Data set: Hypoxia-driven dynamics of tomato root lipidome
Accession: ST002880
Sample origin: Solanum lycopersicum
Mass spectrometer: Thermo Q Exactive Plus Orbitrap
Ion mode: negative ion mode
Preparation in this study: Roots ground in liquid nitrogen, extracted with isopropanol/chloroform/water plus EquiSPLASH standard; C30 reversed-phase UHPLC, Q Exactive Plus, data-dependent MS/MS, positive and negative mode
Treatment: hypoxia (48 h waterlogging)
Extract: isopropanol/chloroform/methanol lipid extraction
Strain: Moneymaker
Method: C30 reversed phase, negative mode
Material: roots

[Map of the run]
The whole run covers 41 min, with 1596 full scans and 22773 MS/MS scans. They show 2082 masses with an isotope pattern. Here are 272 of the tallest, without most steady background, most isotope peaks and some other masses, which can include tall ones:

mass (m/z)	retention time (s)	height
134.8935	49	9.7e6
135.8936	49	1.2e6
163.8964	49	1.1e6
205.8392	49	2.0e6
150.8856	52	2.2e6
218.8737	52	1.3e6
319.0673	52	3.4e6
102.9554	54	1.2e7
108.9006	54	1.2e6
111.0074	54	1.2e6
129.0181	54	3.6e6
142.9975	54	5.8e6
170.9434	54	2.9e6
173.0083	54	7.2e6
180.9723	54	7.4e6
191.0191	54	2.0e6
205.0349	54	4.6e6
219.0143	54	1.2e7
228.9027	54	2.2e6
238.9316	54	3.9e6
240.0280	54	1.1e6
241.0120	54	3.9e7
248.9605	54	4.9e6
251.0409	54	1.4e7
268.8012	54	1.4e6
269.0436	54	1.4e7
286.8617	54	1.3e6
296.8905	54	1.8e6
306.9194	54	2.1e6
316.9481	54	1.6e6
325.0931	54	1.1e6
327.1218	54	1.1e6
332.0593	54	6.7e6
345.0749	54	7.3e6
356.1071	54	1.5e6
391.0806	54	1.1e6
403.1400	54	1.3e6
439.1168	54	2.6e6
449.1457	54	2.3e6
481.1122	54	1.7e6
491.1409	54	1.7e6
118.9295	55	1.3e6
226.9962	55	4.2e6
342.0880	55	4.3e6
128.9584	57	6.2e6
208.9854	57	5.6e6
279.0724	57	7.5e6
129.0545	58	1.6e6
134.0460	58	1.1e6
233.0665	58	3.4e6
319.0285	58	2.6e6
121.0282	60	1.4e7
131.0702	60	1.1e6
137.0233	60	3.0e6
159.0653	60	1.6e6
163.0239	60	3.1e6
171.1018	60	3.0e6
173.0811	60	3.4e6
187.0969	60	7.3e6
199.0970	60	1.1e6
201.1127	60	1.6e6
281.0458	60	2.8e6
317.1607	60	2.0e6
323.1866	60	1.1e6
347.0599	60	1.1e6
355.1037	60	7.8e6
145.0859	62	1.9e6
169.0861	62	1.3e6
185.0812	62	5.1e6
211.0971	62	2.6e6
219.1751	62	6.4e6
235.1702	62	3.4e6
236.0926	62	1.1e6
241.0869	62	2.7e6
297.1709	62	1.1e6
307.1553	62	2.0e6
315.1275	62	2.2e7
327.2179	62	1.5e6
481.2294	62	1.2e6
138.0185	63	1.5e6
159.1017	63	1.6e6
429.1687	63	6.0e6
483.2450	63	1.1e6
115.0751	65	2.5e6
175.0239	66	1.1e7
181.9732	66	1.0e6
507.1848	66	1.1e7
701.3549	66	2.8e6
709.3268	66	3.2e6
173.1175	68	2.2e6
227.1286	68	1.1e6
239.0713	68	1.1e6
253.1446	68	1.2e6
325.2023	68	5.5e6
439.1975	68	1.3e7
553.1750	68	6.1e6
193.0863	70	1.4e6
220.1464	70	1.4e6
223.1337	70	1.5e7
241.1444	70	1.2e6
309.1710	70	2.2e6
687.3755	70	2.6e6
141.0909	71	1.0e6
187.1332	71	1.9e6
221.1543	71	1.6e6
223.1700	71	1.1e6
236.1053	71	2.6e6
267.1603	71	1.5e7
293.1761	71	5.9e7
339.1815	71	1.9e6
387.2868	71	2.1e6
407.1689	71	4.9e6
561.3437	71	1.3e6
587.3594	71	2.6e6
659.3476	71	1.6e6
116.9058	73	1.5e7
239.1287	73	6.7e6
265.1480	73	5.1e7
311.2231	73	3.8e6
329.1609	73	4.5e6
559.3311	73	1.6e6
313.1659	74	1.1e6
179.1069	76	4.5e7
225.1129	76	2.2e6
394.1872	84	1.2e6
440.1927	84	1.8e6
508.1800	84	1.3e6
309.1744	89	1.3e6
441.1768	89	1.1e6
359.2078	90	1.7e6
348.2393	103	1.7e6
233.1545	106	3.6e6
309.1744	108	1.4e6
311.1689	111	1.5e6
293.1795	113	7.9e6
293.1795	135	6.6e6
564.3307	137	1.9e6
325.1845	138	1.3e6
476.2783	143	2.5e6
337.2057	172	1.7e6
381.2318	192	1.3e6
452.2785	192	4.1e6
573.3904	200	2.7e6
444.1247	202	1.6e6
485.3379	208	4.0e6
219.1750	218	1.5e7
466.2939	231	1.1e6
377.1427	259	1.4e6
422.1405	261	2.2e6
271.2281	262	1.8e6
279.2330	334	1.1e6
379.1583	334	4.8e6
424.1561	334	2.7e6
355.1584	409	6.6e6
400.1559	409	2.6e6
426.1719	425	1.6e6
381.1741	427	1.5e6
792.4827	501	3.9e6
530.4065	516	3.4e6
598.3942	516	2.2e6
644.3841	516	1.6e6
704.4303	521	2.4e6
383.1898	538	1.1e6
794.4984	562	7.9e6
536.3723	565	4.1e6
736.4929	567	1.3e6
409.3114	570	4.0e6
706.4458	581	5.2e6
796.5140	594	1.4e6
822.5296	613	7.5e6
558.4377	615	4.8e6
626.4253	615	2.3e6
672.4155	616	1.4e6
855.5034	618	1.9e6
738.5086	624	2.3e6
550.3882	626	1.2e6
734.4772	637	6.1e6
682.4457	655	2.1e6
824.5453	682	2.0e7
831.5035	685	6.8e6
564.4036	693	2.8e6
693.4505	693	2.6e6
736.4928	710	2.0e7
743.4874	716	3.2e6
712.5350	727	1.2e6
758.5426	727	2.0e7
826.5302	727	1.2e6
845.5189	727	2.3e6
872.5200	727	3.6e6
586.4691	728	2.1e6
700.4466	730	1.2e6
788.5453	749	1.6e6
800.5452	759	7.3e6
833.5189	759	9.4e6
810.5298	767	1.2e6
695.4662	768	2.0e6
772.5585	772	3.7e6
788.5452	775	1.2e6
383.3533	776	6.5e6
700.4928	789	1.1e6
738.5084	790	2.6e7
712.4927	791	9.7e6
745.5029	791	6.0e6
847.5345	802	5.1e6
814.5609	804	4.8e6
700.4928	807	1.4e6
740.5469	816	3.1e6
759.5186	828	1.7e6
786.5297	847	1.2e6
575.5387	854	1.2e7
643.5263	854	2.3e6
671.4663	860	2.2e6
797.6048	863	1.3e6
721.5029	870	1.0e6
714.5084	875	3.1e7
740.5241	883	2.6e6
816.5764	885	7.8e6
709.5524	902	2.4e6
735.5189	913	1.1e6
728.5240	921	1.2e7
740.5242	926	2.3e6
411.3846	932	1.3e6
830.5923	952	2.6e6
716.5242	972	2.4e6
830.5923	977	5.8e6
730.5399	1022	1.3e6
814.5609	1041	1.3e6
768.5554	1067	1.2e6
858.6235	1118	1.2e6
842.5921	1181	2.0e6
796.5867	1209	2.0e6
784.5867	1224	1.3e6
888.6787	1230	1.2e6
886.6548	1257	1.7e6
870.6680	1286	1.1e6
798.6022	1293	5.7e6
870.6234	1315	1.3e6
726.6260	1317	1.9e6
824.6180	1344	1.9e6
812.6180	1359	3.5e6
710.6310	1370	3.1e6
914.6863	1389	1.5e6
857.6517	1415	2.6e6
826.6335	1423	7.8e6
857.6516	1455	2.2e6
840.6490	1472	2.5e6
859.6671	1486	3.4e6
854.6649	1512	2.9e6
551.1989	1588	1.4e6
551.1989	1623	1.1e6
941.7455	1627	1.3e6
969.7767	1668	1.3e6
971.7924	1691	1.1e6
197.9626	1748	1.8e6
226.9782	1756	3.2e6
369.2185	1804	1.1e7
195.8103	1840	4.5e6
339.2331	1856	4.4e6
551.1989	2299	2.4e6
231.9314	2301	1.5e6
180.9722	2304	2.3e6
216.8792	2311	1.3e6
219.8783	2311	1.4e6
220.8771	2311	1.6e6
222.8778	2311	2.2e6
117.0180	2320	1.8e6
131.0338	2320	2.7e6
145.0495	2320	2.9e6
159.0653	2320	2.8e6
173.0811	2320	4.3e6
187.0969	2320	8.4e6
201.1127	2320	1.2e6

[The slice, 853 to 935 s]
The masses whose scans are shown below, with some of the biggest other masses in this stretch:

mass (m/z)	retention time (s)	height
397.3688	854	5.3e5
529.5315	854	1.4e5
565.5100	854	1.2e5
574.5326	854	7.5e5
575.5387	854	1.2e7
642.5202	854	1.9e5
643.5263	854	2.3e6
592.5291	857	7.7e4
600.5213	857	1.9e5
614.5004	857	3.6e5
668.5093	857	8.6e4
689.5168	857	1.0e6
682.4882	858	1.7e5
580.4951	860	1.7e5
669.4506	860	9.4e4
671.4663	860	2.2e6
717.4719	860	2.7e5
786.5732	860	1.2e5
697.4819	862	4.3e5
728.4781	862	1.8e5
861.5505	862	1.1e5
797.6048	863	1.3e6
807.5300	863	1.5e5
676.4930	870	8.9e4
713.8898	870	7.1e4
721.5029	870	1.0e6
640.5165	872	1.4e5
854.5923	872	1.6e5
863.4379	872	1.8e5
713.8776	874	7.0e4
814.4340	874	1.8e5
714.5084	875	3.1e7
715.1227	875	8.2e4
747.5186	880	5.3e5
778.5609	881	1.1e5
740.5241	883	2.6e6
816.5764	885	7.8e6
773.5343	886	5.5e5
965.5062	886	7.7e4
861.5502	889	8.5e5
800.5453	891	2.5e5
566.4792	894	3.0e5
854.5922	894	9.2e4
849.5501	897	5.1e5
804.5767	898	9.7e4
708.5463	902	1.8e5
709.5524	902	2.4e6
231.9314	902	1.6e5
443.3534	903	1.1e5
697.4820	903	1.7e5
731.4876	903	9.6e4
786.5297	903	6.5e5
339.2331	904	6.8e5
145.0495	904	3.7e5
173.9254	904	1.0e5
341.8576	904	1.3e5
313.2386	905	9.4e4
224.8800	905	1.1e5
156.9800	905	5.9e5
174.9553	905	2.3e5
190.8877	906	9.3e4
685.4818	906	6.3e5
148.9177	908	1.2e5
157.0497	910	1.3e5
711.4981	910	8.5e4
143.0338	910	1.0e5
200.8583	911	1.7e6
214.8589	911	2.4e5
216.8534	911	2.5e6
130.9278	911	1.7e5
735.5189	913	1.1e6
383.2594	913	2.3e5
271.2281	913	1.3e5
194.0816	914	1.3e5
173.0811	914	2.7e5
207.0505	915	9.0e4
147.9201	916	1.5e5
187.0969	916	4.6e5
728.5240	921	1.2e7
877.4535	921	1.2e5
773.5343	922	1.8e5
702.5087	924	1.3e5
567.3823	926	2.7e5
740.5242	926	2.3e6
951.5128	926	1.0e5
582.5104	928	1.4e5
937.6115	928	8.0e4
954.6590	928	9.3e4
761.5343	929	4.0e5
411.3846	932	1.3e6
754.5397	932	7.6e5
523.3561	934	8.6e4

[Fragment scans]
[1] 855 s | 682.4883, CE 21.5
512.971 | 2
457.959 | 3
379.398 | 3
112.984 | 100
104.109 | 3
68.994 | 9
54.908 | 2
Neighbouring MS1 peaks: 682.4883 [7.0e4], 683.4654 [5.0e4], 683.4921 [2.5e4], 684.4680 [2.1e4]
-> Ion formula probably C36H69NNaO9-. This ion alone may not settle the call.

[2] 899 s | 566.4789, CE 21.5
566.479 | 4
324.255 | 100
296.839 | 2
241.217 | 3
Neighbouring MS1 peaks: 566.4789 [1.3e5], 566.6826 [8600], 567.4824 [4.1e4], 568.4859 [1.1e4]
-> C34H64NO5-; most likely C34H65NO5 as [M-H]-. No structure assigned. Likely class: Carboxylic acids and derivatives.
Chance of each structure for C34H65NO5 [M-H]-: CC(C)CCCCCCCCCCCC(=O)OC(CCCCCCCCCCCC(C)C)CC(=O)NCC(=O)O (0.46) | NAGly 15:0/17:0, CCCCCCCCCCCCCCC(=O)OC(CCCCCCCC)CCCCCCCC(=O)NCC(=O)O (0.08) | other (0.46)

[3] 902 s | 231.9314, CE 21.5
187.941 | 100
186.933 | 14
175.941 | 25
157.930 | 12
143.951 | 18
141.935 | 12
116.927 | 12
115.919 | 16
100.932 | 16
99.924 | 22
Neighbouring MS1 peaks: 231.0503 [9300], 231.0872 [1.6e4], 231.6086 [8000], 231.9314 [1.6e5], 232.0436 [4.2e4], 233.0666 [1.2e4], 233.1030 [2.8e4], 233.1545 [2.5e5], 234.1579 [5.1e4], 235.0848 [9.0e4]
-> Likely inorganic or metal-containing ion.

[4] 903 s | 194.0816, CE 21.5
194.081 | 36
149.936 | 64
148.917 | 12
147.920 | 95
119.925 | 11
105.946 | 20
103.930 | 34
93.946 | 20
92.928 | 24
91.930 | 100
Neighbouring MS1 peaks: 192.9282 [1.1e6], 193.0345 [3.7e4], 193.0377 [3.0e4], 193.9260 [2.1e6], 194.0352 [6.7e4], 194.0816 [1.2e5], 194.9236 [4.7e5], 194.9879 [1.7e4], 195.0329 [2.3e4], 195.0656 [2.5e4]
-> Likely inorganic or metal-containing ion. The spectrum may be mixed.

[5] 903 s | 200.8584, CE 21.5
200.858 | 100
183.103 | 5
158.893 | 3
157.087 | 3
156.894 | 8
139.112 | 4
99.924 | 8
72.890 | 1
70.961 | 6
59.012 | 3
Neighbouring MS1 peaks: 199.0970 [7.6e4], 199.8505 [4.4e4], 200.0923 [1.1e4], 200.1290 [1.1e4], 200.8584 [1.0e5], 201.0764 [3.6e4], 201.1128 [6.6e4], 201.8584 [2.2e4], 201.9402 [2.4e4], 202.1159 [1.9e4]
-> Likely inorganic or metal-containing ion. The spectrum may be mixed.

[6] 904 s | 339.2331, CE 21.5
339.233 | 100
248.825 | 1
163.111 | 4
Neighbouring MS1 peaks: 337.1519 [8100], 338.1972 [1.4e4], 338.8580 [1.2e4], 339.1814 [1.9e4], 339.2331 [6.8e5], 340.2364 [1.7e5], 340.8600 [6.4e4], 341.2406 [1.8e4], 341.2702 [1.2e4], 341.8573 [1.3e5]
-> Likely 2,2`-Methylenebis(6-tert-butyl-p-cresol), Cc1cc(Cc2cc(C)cc(C(C)(C)C)c2O)c(O)c(C(C)(C)C)c1 (C23H32O2, [M-H]-).

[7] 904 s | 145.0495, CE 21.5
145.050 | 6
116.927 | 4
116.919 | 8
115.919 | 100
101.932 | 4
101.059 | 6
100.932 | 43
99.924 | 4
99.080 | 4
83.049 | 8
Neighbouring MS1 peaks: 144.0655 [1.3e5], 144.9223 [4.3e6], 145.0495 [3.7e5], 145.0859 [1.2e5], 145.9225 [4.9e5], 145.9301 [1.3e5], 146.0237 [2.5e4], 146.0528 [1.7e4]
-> Likely inorganic or metal-containing ion. The spectrum may be mixed.

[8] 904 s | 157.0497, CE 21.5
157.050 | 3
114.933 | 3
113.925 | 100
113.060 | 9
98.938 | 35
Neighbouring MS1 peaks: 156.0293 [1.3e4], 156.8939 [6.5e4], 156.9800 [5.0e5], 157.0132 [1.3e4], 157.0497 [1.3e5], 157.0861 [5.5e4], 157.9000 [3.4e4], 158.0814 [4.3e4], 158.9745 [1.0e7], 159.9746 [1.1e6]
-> Likely inorganic or metal-containing ion. The spectrum may be mixed.

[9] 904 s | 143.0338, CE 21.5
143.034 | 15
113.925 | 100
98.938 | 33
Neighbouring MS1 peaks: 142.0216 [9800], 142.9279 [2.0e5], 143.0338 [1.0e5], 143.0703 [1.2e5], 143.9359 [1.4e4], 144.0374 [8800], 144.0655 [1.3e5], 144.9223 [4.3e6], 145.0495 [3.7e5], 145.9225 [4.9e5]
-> Likely inorganic or metal-containing ion. The spectrum may be mixed.

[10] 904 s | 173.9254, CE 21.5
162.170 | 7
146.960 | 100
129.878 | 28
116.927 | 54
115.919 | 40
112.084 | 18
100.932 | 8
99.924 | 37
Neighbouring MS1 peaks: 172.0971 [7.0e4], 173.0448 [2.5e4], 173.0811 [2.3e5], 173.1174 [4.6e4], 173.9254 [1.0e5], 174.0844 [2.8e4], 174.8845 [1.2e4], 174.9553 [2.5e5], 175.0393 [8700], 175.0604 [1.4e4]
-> Likely inorganic or metal-containing ion.

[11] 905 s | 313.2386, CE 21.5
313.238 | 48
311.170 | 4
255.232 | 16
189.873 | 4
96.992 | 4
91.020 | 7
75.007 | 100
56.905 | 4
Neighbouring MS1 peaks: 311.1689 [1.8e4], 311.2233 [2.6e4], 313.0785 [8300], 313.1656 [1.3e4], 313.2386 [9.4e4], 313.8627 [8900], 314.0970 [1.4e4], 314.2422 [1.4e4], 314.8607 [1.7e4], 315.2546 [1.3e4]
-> C18H33O4-; most likely C18H34O4 as [M-H]-. No structure assigned. Much of the strong signal is not assigned to this ion.

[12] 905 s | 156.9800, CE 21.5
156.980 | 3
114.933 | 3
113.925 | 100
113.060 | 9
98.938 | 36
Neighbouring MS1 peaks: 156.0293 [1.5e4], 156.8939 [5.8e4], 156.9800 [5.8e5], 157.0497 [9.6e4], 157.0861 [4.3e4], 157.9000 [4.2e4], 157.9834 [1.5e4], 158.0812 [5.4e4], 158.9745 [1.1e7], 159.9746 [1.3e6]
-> Likely inorganic or metal-containing ion.

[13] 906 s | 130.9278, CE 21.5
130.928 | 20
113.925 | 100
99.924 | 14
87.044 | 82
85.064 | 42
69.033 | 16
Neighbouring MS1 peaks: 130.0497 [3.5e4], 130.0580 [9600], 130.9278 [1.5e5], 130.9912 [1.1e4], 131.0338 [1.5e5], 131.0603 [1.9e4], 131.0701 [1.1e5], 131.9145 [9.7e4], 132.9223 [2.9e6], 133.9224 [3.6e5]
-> Likely inorganic or metal-containing ion. A better scan would help confirm this. The spectrum may be mixed.

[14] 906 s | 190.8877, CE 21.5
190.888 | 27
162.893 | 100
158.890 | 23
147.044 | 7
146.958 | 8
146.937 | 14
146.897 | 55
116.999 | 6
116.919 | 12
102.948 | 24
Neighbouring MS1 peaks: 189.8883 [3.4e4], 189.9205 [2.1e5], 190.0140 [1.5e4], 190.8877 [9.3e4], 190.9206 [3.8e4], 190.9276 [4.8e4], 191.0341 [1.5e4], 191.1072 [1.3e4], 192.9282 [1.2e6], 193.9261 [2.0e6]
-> Likely inorganic or metal-containing ion. The spectrum may be mixed.

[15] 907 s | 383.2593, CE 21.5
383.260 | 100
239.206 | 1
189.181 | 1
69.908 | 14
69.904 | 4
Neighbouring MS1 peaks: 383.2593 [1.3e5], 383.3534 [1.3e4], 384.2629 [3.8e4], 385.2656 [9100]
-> Ion formula probably C25H35O3-. A better scan would help confirm this.

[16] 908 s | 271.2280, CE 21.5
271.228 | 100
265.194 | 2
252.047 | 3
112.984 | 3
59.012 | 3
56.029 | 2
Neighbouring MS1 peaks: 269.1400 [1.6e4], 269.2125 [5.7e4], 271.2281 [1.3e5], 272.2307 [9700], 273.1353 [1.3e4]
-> Ion formula probably C16H31O3-.

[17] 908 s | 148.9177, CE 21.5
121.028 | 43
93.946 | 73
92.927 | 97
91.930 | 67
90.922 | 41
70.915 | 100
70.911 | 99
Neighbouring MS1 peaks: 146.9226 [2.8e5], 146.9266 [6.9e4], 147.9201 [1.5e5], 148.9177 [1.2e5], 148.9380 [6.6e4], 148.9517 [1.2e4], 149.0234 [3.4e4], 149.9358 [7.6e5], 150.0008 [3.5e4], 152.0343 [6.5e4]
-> Likely inorganic or metal-containing ion. A better scan would help confirm this.

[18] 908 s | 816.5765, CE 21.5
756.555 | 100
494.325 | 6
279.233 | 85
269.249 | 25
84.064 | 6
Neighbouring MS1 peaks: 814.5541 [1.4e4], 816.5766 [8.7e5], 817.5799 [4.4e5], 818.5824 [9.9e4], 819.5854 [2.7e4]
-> The fragments point to phosphatidylcholine: PC 17:0_18:2, C43H82NO8P, [M+HCOO]-.

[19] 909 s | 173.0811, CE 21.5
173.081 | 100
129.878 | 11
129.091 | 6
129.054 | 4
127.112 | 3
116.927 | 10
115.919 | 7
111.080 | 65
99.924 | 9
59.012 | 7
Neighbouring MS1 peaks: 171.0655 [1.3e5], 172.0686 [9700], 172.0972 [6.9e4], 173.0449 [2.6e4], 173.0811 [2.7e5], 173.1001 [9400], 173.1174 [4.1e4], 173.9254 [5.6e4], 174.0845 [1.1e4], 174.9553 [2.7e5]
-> Likely inorganic or metal-containing ion. A better scan would help confirm this.

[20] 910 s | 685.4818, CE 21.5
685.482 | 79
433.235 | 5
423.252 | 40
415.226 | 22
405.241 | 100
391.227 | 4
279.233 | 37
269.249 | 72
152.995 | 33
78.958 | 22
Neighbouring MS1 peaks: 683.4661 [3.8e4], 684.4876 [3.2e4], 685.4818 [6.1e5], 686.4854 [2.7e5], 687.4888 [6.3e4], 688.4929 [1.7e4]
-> The fragments point to phosphatidic acid: PA 17:0_18:2, C38H71O8P, [M-H]-. Chain lengths come from the fragments; sn-positions and double-bond positions are open.

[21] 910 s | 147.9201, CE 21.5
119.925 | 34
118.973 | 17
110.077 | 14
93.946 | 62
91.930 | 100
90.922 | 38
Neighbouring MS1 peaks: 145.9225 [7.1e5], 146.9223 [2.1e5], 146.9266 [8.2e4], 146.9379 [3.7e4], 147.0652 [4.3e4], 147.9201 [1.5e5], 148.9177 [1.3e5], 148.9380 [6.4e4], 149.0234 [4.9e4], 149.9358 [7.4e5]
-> Likely inorganic or metal-containing ion.

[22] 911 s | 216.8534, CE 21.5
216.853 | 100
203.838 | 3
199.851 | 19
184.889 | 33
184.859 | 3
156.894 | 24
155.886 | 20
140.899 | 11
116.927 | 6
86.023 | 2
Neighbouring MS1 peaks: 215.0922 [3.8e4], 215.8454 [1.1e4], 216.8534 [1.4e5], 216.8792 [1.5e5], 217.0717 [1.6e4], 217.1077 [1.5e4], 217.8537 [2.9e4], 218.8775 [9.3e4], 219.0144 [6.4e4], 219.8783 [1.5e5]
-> Likely inorganic or metal-containing ion. The spectrum may be mixed.

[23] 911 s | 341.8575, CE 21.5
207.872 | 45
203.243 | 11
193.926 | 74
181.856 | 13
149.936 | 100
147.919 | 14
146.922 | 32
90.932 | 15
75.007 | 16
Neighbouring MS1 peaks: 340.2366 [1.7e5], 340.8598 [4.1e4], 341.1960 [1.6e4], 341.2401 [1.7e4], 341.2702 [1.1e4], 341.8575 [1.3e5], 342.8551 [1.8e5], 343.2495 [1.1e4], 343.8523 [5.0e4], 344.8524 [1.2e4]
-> Likely inorganic or metal-containing ion.

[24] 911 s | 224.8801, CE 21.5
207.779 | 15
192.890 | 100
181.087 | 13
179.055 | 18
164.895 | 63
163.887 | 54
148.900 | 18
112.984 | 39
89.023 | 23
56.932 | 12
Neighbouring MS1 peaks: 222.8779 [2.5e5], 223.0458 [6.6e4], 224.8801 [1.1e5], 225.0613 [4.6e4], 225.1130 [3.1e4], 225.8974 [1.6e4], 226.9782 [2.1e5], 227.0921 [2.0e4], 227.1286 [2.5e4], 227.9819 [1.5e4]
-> Likely inorganic or metal-containing ion.

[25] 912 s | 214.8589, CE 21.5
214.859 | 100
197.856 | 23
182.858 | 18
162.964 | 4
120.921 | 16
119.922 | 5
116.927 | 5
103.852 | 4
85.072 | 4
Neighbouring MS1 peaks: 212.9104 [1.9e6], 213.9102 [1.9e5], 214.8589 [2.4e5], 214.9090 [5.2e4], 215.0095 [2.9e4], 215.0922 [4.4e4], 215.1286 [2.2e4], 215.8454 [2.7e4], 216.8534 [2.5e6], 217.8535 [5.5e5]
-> Likely inorganic or metal-containing ion.

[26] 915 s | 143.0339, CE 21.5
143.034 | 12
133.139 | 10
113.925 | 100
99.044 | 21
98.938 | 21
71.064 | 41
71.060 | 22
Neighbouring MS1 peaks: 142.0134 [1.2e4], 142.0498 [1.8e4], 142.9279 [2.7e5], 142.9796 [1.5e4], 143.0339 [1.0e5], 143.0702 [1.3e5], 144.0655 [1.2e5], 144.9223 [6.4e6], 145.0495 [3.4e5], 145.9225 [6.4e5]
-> Likely inorganic or metal-containing ion. The spectrum may be mixed.

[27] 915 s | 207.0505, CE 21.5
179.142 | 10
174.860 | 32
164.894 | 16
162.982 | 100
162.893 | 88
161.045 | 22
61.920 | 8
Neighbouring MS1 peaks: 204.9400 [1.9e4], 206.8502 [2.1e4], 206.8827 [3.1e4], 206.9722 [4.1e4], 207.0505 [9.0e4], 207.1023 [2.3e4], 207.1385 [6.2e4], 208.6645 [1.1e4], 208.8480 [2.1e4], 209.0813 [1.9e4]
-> Likely inorganic or metal-containing ion. The spectrum may be mixed.

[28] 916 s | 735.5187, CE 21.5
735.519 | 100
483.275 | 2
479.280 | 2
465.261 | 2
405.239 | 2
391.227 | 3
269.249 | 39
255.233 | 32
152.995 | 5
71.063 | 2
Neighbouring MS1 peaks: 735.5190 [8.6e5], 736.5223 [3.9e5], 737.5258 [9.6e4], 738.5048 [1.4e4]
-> phosphatidylglycerol (or its isomer BMP); PG 16:0_17:0; C39H77O10P; [M-H]-.

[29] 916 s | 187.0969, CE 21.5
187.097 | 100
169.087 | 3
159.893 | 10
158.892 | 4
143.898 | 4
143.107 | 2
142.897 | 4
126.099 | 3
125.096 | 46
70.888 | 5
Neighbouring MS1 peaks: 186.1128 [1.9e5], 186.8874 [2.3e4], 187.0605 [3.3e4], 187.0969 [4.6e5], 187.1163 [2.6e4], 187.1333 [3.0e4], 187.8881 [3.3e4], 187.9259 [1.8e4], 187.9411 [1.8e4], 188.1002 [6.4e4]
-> Likely inorganic or metal-containing ion. A better scan would help confirm this.

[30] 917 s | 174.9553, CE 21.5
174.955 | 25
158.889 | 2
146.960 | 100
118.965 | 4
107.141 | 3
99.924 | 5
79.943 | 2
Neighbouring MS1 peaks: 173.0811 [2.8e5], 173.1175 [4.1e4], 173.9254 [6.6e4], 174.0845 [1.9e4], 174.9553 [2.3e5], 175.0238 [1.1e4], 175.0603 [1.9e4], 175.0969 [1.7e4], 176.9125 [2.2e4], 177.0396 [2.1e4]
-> Likely inorganic or metal-containing ion. A better scan would help confirm this.

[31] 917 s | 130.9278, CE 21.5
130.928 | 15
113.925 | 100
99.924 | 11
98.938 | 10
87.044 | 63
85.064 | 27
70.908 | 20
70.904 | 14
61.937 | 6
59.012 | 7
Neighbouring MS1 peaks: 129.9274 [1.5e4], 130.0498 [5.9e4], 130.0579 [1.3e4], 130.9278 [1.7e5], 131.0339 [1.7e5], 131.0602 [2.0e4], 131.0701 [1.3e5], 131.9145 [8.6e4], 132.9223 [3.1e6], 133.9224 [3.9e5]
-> Likely inorganic or metal-containing ion. The spectrum may be mixed.

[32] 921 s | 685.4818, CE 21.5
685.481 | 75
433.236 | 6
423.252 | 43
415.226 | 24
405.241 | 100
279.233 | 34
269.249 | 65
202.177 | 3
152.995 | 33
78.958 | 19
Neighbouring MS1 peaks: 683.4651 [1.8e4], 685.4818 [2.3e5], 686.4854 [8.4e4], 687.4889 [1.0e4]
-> The fragments point to phosphatidic acid: PA 17:0_18:2, C38H71O8P, [M-H]-.

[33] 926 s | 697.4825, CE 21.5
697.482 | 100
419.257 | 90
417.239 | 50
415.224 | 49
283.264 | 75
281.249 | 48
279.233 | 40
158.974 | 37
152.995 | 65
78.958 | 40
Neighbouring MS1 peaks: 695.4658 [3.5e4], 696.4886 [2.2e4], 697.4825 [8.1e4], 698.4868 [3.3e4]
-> Lipid: PA 18:1_18:2 (C39H71O8P, [M-H]-).

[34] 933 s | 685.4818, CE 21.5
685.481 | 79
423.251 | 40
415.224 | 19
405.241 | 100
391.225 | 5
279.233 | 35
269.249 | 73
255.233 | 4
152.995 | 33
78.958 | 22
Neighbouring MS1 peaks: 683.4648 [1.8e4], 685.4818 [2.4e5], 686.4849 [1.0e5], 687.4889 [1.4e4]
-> The fragments point to phosphatidic acid: PA 17:0_18:2, C38H71O8P, [M-H]-.

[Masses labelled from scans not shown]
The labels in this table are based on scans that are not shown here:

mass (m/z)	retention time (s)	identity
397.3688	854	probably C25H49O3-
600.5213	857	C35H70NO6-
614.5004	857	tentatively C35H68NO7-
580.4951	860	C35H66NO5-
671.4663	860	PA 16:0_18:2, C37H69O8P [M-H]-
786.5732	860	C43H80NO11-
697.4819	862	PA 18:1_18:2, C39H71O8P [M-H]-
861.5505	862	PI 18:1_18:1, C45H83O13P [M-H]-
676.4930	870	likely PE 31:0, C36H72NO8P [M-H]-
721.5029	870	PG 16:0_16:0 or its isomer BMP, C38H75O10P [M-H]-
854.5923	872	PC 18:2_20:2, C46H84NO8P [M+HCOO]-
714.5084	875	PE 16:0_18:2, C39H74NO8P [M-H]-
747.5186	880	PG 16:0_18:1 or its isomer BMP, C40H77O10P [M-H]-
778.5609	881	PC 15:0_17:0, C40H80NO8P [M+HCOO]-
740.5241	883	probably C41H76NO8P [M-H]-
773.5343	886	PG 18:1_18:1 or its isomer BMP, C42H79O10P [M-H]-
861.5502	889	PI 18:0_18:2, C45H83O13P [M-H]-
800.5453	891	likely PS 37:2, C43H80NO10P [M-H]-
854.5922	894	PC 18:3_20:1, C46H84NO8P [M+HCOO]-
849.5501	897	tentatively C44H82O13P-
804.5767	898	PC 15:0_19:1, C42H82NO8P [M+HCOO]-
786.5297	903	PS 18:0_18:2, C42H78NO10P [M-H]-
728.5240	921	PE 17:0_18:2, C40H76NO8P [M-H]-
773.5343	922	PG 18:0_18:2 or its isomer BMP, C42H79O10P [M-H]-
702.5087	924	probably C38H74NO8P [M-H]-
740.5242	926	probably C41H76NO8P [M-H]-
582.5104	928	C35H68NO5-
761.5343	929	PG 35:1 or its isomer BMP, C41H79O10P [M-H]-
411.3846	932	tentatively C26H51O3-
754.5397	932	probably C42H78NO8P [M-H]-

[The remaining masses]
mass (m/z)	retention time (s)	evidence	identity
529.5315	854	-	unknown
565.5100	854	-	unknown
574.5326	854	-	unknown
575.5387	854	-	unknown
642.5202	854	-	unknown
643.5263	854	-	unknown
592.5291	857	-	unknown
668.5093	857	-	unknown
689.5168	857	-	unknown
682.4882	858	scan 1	tentatively C36H69NNaO9-
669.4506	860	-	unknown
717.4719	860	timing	probably [M+HCOO]- of the molecule that gives 671.4663 (PA 16:0_18:2)
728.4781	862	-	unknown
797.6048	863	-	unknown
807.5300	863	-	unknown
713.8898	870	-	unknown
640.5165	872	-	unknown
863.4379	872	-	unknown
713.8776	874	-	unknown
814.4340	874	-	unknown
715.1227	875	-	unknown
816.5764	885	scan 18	PC 17:0_18:2, C43H82NO8P [M+HCOO]-
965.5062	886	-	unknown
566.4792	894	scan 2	probably C34H65NO5 [M-H]-
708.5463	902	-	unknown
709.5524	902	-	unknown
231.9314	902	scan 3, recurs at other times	probably an inorganic or metal-containing ion (perhaps background, or a peak's tail)
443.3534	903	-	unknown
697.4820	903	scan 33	PA 18:1_18:2, C39H71O8P [M-H]-
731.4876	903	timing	probably [M+HCOO]- of the molecule that gives 685.4818 (PA 17:0_18:2)
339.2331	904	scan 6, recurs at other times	likely 2,2`-Methylenebis(6-tert-butyl-p-cresol), C23H32O2 [M-H]-, usually a lab contaminant (perhaps background, or a peak's tail)
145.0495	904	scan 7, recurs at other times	probably an inorganic or metal-containing ion (perhaps background, or a peak's tail)
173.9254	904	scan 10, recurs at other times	probably an inorganic or metal-containing ion (perhaps background, or a peak's tail)
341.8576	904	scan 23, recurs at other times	probably an inorganic or metal-containing ion (perhaps background, or a peak's tail)
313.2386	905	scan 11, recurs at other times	probably C18H34O4 [M-H]- (the spectrum may be mixed) (perhaps background, or a peak's tail)
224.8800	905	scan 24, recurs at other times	probably an inorganic or metal-containing ion (perhaps background, or a peak's tail)
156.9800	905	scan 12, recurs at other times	probably an inorganic or metal-containing ion (perhaps background, or a peak's tail)
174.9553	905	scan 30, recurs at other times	probably an inorganic or metal-containing ion (perhaps background, or a peak's tail)
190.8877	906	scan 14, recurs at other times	probably an inorganic or metal-containing ion (perhaps background, or a peak's tail)
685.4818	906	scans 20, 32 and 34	PA 17:0_18:2, C38H71O8P [M-H]-
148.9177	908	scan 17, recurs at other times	probably an inorganic or metal-containing ion (perhaps background, or a peak's tail)
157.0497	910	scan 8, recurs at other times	probably an inorganic or metal-containing ion (perhaps background, or a peak's tail)
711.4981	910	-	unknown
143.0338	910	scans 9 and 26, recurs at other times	probably an inorganic or metal-containing ion (perhaps background, or a peak's tail)
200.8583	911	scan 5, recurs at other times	probably an inorganic or metal-containing ion (perhaps background, or a peak's tail)
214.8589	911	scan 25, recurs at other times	probably an inorganic or metal-containing ion (perhaps background, or a peak's tail)
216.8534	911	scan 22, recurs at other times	probably an inorganic or metal-containing ion (perhaps background, or a peak's tail)
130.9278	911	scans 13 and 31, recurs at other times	probably an inorganic or metal-containing ion (perhaps background, or a peak's tail)
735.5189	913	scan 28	PG 16:0_17:0 or its isomer BMP, C39H77O10P [M-H]-
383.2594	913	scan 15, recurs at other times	tentatively C25H35O3- (perhaps background, or a peak's tail)
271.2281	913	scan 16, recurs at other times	tentatively C16H31O3- (perhaps background, or a peak's tail)
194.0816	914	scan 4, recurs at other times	probably an inorganic or metal-containing ion (perhaps background, or a peak's tail)
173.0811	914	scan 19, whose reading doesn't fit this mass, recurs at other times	unknown (perhaps background, or a peak's tail)
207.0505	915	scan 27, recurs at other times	probably an inorganic or metal-containing ion (perhaps background, or a peak's tail)
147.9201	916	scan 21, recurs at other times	probably an inorganic or metal-containing ion (perhaps background, or a peak's tail)
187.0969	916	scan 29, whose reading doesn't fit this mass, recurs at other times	unknown (perhaps background, or a peak's tail)
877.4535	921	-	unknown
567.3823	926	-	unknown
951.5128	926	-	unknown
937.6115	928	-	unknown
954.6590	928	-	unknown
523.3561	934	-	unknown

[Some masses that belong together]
- At 860 s, 2 masses probably come from one molecule, PA 16:0_18:2 (C37H69O8P): 671.4663 [M-H]- and 717.4719 [M+HCOO]-.
- At 906 s, 2 masses probably come from one molecule, PA 17:0_18:2 (C38H71O8P): 685.4818 [M-H]- and 731.4876 [M+HCOO]-.